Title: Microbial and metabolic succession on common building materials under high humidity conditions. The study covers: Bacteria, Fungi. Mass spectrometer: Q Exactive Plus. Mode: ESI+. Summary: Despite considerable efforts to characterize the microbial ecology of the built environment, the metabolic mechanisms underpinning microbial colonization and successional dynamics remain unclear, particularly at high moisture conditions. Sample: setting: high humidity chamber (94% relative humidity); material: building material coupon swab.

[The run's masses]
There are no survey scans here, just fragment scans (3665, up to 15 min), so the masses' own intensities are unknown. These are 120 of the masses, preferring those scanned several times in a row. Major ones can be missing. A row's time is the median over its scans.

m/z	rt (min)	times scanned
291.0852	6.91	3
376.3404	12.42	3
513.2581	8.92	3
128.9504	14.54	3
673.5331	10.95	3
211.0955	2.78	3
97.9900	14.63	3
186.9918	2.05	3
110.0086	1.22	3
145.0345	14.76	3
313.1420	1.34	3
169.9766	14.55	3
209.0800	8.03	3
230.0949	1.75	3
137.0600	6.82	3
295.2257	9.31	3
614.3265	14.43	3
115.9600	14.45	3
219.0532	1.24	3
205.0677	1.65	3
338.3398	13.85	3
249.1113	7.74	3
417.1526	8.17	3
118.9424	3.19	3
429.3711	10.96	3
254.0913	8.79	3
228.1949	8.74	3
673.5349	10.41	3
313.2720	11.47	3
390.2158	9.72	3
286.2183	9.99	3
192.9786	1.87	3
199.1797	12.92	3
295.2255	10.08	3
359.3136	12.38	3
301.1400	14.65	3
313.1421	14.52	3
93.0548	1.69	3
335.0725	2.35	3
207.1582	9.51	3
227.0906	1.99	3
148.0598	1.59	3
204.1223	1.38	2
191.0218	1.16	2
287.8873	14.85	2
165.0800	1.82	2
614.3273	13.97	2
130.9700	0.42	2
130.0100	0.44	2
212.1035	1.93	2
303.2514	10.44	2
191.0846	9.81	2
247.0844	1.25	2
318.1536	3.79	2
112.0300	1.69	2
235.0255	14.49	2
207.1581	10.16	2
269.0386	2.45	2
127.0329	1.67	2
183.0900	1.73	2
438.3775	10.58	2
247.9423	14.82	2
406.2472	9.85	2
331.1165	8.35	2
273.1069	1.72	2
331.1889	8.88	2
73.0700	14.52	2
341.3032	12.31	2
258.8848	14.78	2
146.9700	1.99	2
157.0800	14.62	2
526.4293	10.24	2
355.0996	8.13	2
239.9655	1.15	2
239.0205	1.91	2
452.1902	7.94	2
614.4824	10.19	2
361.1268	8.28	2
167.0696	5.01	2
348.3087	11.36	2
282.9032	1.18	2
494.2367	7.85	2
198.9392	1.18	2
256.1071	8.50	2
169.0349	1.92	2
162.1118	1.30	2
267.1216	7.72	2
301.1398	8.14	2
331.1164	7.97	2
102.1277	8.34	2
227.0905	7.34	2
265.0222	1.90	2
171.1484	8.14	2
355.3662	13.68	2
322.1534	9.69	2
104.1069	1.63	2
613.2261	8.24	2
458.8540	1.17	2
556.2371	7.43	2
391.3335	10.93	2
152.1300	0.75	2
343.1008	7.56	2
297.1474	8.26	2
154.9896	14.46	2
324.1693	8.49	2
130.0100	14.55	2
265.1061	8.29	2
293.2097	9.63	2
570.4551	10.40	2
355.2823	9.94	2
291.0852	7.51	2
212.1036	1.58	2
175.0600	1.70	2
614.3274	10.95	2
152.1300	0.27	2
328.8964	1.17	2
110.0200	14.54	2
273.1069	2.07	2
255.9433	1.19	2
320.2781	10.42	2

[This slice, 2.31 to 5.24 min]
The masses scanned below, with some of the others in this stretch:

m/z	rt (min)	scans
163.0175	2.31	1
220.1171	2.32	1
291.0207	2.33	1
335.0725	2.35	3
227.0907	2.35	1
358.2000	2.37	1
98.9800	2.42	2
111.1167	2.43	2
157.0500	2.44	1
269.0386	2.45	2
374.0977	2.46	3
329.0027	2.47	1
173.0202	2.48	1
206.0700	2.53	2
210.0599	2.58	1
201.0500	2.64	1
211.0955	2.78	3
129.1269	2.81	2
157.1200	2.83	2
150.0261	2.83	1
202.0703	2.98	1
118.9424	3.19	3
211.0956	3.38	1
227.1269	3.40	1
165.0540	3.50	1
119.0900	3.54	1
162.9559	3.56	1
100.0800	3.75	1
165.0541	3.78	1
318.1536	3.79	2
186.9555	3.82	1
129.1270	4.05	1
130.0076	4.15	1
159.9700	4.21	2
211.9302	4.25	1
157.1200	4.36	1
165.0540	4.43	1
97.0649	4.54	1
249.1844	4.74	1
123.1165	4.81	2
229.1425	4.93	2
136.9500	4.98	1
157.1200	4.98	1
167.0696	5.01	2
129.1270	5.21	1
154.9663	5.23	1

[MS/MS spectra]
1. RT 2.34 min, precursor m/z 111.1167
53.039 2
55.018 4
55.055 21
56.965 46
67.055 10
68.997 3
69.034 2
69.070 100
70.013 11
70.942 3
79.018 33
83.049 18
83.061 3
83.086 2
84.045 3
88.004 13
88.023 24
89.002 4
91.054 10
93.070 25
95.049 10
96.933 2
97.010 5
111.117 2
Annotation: Best ion formula, uncertain: C8H15+. This scan alone may not settle the call.

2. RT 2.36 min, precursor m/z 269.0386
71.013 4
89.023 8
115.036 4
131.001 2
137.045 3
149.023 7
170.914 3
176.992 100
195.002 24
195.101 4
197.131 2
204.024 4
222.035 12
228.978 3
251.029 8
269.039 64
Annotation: Ion C6H15NaO8P+, likely [M+Na]+ of C6H15O8P; structure open. Confidence 0.95.
Peak assignments:
  m/z 269.039 C6H15NaO8P+ (precursor)
  m/z 251.029 C6H13NaO7P+ (H2O lost)
  m/z 195.002 C3H9NaO6P+ (C3H6O2 lost)
  m/z 176.992 C3H7NaO5P+ (C3H8O3 lost)
  m/z 89.023 C3H5O3+
  m/z 71.013 C3H3O2+
Possible structures for C6H15O8P [M+Na]+ (probability):
  glycero-3-phospho-(1'-glycerol), O=P(O)(OCC(O)CO)OCC(O)CO, p=51%
  bis(1,3-dihydroxypropan-2-yl) hydrogen phosphate, O=P(O)(OC(CO)CO)OC(CO)CO, p=7%
  O=P(O)(OCC(O)CO)OC(CO)CO, p=4%
  none of these, p=38%

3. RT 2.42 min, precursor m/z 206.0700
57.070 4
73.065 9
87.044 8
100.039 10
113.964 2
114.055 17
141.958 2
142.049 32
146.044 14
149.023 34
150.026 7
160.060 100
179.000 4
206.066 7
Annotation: Low-mass fragments fit 114.055 C5H8NO2+, 100.039 C4H6NO2+, 87.044 C4H7O2+, 73.065 C4H9O+.

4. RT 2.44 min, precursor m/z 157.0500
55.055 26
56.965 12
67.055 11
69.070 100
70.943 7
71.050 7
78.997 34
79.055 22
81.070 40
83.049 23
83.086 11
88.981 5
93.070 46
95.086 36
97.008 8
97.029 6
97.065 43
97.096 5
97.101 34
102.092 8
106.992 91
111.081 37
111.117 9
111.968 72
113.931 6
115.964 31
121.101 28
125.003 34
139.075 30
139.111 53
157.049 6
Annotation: Best ion formula, uncertain: C7H9O4+. This scan alone may not settle the call. Much of the strong signal is not assigned to this ion.

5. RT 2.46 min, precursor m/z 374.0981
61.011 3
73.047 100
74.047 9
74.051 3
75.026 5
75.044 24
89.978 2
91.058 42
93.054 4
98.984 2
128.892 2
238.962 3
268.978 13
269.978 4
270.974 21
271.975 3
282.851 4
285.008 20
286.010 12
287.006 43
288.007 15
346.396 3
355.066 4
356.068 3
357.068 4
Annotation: Likely metal adduct ion. Confidence 0.53.

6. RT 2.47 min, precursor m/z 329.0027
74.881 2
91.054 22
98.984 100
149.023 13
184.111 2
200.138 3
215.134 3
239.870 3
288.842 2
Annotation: Ranked ion formulas (unconfirmed): C12H10O9P+, score 0.27. Low-mass fragments fit 91.054 C7H7+.

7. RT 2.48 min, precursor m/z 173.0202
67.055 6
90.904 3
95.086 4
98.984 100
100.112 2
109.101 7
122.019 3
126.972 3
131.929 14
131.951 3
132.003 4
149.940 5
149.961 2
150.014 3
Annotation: Ion C3H10O6P+, likely [M+H]+ of C3H9O6P; structure open. Confidence 0.97.
Peak assignments:
  m/z 98.984 H4O4P+ (C3H6O2 lost)
Possible structures for C3H9O6P [M+H]+ (probability):
  Glycerol 3-phosphate, O=P(O)(O)OCC(O)CO, p=37%
  Glycerol 2-phosphate, O=P(O)(O)OC(CO)CO, p=11%
  1,2-dihydroxypropyl dihydrogen phosphate, CC(O)C(O)OP(=O)(O)O, p=5%
  1,1-dihydroxypropan-2-yl dihydrogen phosphate, CC(OP(=O)(O)O)C(O)O, p=4%
  none of these, p=43%

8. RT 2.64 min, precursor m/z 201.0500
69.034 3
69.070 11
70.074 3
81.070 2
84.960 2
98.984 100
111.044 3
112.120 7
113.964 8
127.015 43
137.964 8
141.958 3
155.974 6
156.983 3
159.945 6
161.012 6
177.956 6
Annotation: Ion C5H14O6P+, likely [M+H]+ of C5H13O6P; structure open. Confidence 0.92.
Peak assignments:
  m/z 127.015 C2H8O4P+ (C3H6O2 lost)
  m/z 98.984 H4O4P+
  m/z 69.070 C5H9+
Possible structures for C5H13O6P [M+H]+ (probability):
  1,3-dihydroxypropan-2-yl ethyl hydrogen phosphate, CCOP(=O)(O)OC(CO)CO, p=6%
  2,3-dihydroxypropyl ethyl hydrogen phosphate, CCOP(=O)(O)OCC(O)CO, p=6%
  none of these, p=88%

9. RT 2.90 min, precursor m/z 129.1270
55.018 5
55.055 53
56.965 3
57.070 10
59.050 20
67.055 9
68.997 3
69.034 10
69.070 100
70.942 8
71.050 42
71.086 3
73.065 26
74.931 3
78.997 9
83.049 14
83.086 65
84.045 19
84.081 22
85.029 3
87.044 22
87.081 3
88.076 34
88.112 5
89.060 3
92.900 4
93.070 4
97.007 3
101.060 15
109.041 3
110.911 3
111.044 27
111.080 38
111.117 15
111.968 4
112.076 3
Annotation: Losses from the precursor: H2O to 111.117, C2H6O to 83.086, C4H8 to 73.065. Low-mass fragments fit 111.117 C8H15+, 88.112 C5H14N+, 84.081 C5H10N+, 83.086 C6H11+, 73.065 C4H9O+, 71.050 C4H7O+, 69.070 C5H9+, 59.050 C3H7O+, 57.070 C4H9+, 55.055 C4H7+.

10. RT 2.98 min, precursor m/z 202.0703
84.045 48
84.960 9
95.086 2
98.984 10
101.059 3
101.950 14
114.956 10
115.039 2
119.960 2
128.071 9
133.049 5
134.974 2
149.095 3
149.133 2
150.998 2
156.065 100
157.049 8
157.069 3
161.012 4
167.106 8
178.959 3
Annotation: Ion C8H12NO5+, likely [M+H]+ of C8H11NO5; structure open. Confidence 0.86. Class: Carboxylic acids and derivatives.
Peak assignments:
  m/z 157.049 C7H9O4+ (CH3NO lost)
  m/z 156.065 C7H10NO3+ (CH2O2 lost)
  m/z 133.049 C5H9O4+ (C3H3NO lost)
  m/z 128.071 C6H10NO2+ (C2H2O3 lost)
  m/z 84.045 C4H6NO+
Possible structures for C8H11NO5 [M+H]+ (probability):
  1-(1-carboxyethyl)-5-oxopyrrolidine-2-carboxylic acid, CC(C(=O)O)N1C(=O)CCC1C(=O)O, p=43%
  1-(2-carboxyethyl)-5-oxopyrrolidine-2-carboxylic acid, O=C(O)CCN1C(=O)CCC1C(=O)O, p=5%
  none of these, p=52%

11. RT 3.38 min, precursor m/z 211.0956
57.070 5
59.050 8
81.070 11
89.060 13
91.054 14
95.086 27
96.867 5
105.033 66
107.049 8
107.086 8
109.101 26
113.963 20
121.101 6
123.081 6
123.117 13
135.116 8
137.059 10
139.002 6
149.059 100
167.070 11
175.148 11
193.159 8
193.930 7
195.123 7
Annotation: Ion C11H15O4+, likely [M+H]+ of C11H14O4; structure open. Confidence 0.99.
Peak assignments:
  m/z 167.070 C9H11O3+ (C2H4O lost)
  m/z 149.059 C9H9O2+ (C2H6O2 lost)
  m/z 137.059 C8H9O2+ (C3H6O2 lost)
  m/z 123.117 C9H15+ (C2O4 lost)
  m/z 123.081 C8H11O+ (C3H4O3 lost)
  m/z 121.101 C9H13+ (C2H2O4 lost)
  m/z 109.101 C8H13+
  m/z 107.086 C8H11+
  m/z 107.049 C7H7O+
  m/z 105.033 C7H5O+
  m/z 95.086 C7H11+
  m/z 91.054 C7H7+
  m/z 89.060 C4H9O2+
  m/z 81.070 C6H9+
  m/z 59.050 C3H7O+
  m/z 57.070 C4H9+
Possible structures for C11H14O4 [M+H]+ (probability):
  2-(2-Hydroxyethoxy)ethyl benzoate, O=C(OCCOCCO)c1ccccc1, p=29%
  none of these, p=71%

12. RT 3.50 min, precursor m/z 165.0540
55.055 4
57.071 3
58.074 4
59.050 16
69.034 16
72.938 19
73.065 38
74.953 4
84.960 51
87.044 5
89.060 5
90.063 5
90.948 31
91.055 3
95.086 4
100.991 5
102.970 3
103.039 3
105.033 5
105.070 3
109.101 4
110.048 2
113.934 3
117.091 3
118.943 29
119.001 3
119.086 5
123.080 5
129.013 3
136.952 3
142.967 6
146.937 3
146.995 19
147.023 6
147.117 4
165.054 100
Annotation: Best ion formula, uncertain: C9H9O3+. This scan alone may not settle the call.

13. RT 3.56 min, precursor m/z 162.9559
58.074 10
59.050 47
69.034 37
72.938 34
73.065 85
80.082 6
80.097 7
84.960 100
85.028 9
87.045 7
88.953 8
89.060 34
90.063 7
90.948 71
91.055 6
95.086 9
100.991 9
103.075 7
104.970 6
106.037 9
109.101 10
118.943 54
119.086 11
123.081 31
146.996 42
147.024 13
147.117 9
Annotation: No confident match or formula.

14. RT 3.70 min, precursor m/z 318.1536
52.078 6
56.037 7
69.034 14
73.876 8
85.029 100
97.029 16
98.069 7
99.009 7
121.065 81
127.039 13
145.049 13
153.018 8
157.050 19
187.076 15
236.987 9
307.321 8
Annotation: [M+NH4]+ of C14H20O7. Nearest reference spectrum Salidroside, OCC1OC(OCCc2ccc(O)cc2)C(O)C(O)C1O; the fit is partial, so an isomer is as likely. The isomer 2-[4-(2-hydroxyethyl)phenoxy]-6-(hydroxymethyl)oxane-3,4,5-triol (OCCc1ccc(OC2OC(CO)C(O)C(O)C2O)cc1) fits about as well. Belongs to Organic oxygen compounds / Organooxygen compounds.
Peak assignments:
  m/z 187.076 C12H11O2+
  m/z 145.049 C6H9O4+
  m/z 127.039 C6H7O3+
  m/z 121.065 C8H9O+
  m/z 97.029 C5H5O2+
  m/z 85.029 C4H5O2+
  m/z 69.034 C4H5O+

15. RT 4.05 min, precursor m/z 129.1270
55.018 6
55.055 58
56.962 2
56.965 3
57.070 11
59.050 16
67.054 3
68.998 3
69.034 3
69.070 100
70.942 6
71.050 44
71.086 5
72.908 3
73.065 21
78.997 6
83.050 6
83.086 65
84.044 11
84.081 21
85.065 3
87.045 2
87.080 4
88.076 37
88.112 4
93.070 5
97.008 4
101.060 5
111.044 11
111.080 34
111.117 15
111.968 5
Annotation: Losses from the precursor: H2O to 111.117, C2H6O to 83.086, C4H8 to 73.065. Low-mass fragments fit 111.117 C8H15+, 84.081 C5H10N+, 83.086 C6H11+, 73.065 C4H9O+, 71.050 C4H7O+, 69.070 C5H9+, 59.050 C3H7O+, 57.070 C4H9+, 55.055 C4H7+.

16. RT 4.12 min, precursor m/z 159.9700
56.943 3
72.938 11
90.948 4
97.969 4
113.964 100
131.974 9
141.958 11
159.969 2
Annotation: Likely inorganic or metal-containing ion. Confidence 0.80.

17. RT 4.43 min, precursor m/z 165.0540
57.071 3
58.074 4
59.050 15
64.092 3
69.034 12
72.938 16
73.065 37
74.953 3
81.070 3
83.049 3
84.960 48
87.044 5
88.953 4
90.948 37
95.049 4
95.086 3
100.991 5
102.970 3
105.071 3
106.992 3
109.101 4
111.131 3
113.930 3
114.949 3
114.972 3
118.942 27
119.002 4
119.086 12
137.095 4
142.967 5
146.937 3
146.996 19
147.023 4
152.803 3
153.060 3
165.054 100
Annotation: Best ion formula, uncertain: C9H9O3+. This scan alone may not settle the call.

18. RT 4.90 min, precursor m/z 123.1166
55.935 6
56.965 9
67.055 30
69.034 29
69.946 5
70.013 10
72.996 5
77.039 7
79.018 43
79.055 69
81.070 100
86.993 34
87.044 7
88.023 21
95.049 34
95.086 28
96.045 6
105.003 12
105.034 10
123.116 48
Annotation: The ion is C9H15+. May be an in-source fragment. Confidence 0.95.
Peak assignments:
  m/z 123.116 C9H15+ (precursor)
  m/z 95.086 C7H11+ (C2H4 lost)
  m/z 81.070 C6H9+ (C3H6 lost)
  m/z 79.055 C6H7+ (C3H8 lost)
  m/z 67.055 C5H7+ (C4H8 lost)

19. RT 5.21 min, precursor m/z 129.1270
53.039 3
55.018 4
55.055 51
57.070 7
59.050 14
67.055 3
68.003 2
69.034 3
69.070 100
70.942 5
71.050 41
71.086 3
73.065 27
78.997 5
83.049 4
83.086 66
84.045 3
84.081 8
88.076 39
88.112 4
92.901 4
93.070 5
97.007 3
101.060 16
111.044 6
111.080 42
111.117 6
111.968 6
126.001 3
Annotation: Ion C8H17O+, likely [M+H]+ of C8H16O; structure open. Confidence 0.94.
Peak assignments:
  m/z 111.117 C8H15+ (H2O lost)
  m/z 83.086 C6H11+ (C2H6O lost)
  m/z 73.065 C4H9O+ (C4H8 lost)
  m/z 71.050 C4H7O+ (C4H10 lost)
  m/z 69.070 C5H9+ (C3H8O lost)
  m/z 59.050 C3H7O+ (C5H10 lost)
  m/z 57.070 C4H9+ (C4H8O lost)
  m/z 55.055 C4H7+ (C4H10O lost)
Possible structures for C8H16O [M+H]+ (probability):
  1-Octen-3-ol, C=CC(O)CCCCC, p=10%
  3,4-dimethylhexanal, CCC(C)C(C)CC=O, p=3%
  none of these, p=87%

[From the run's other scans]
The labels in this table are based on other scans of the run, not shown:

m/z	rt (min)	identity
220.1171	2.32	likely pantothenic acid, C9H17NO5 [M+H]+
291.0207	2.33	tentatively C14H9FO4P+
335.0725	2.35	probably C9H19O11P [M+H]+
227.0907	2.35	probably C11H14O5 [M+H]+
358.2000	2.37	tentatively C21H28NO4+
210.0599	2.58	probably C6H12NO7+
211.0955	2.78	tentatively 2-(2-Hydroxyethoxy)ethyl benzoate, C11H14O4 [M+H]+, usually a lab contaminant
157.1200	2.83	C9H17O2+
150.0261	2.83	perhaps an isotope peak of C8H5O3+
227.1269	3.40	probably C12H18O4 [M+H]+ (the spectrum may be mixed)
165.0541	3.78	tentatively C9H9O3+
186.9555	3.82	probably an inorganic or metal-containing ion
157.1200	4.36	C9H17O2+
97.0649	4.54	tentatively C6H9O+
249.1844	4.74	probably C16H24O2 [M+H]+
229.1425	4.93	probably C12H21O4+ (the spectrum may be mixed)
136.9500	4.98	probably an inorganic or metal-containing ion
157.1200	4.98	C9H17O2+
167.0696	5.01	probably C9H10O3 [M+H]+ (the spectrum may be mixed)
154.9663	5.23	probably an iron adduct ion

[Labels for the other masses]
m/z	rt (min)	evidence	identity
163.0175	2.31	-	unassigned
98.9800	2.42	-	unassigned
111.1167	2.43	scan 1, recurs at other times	tentatively C8H15+ (perhaps background, or a peak's tail)
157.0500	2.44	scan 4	tentatively C7H9O4+ (the spectrum may be mixed)
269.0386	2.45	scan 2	probably C6H15O8P [M+Na]+
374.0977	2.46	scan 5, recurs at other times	probably a metal adduct ion (perhaps background, or a peak's tail)
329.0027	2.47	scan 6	unassigned
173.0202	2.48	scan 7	probably C3H9O6P [M+H]+
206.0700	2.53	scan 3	unassigned
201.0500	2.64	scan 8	probably C5H13O6P [M+H]+
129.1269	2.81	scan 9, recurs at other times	unassigned (perhaps background, or a peak's tail)
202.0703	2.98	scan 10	probably C8H11NO5 [M+H]+
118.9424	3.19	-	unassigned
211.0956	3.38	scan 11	probably C11H14O4 [M+H]+
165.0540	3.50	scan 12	tentatively C9H9O3+
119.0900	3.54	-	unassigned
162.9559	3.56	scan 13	unassigned
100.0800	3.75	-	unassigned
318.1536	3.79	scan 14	tentatively Salidroside or an isomer, C14H20O7 [M+NH4]+
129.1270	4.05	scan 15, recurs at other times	unassigned (perhaps background, or a peak's tail)
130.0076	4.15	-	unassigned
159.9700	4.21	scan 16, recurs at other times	probably an inorganic or metal-containing ion (perhaps background, or a peak's tail)
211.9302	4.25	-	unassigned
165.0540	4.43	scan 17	tentatively C9H9O3+
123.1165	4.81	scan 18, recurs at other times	probably C9H15+ (perhaps background, or a peak's tail)
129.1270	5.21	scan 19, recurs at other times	probably C8H16O [M+H]+ (perhaps background, or a peak's tail)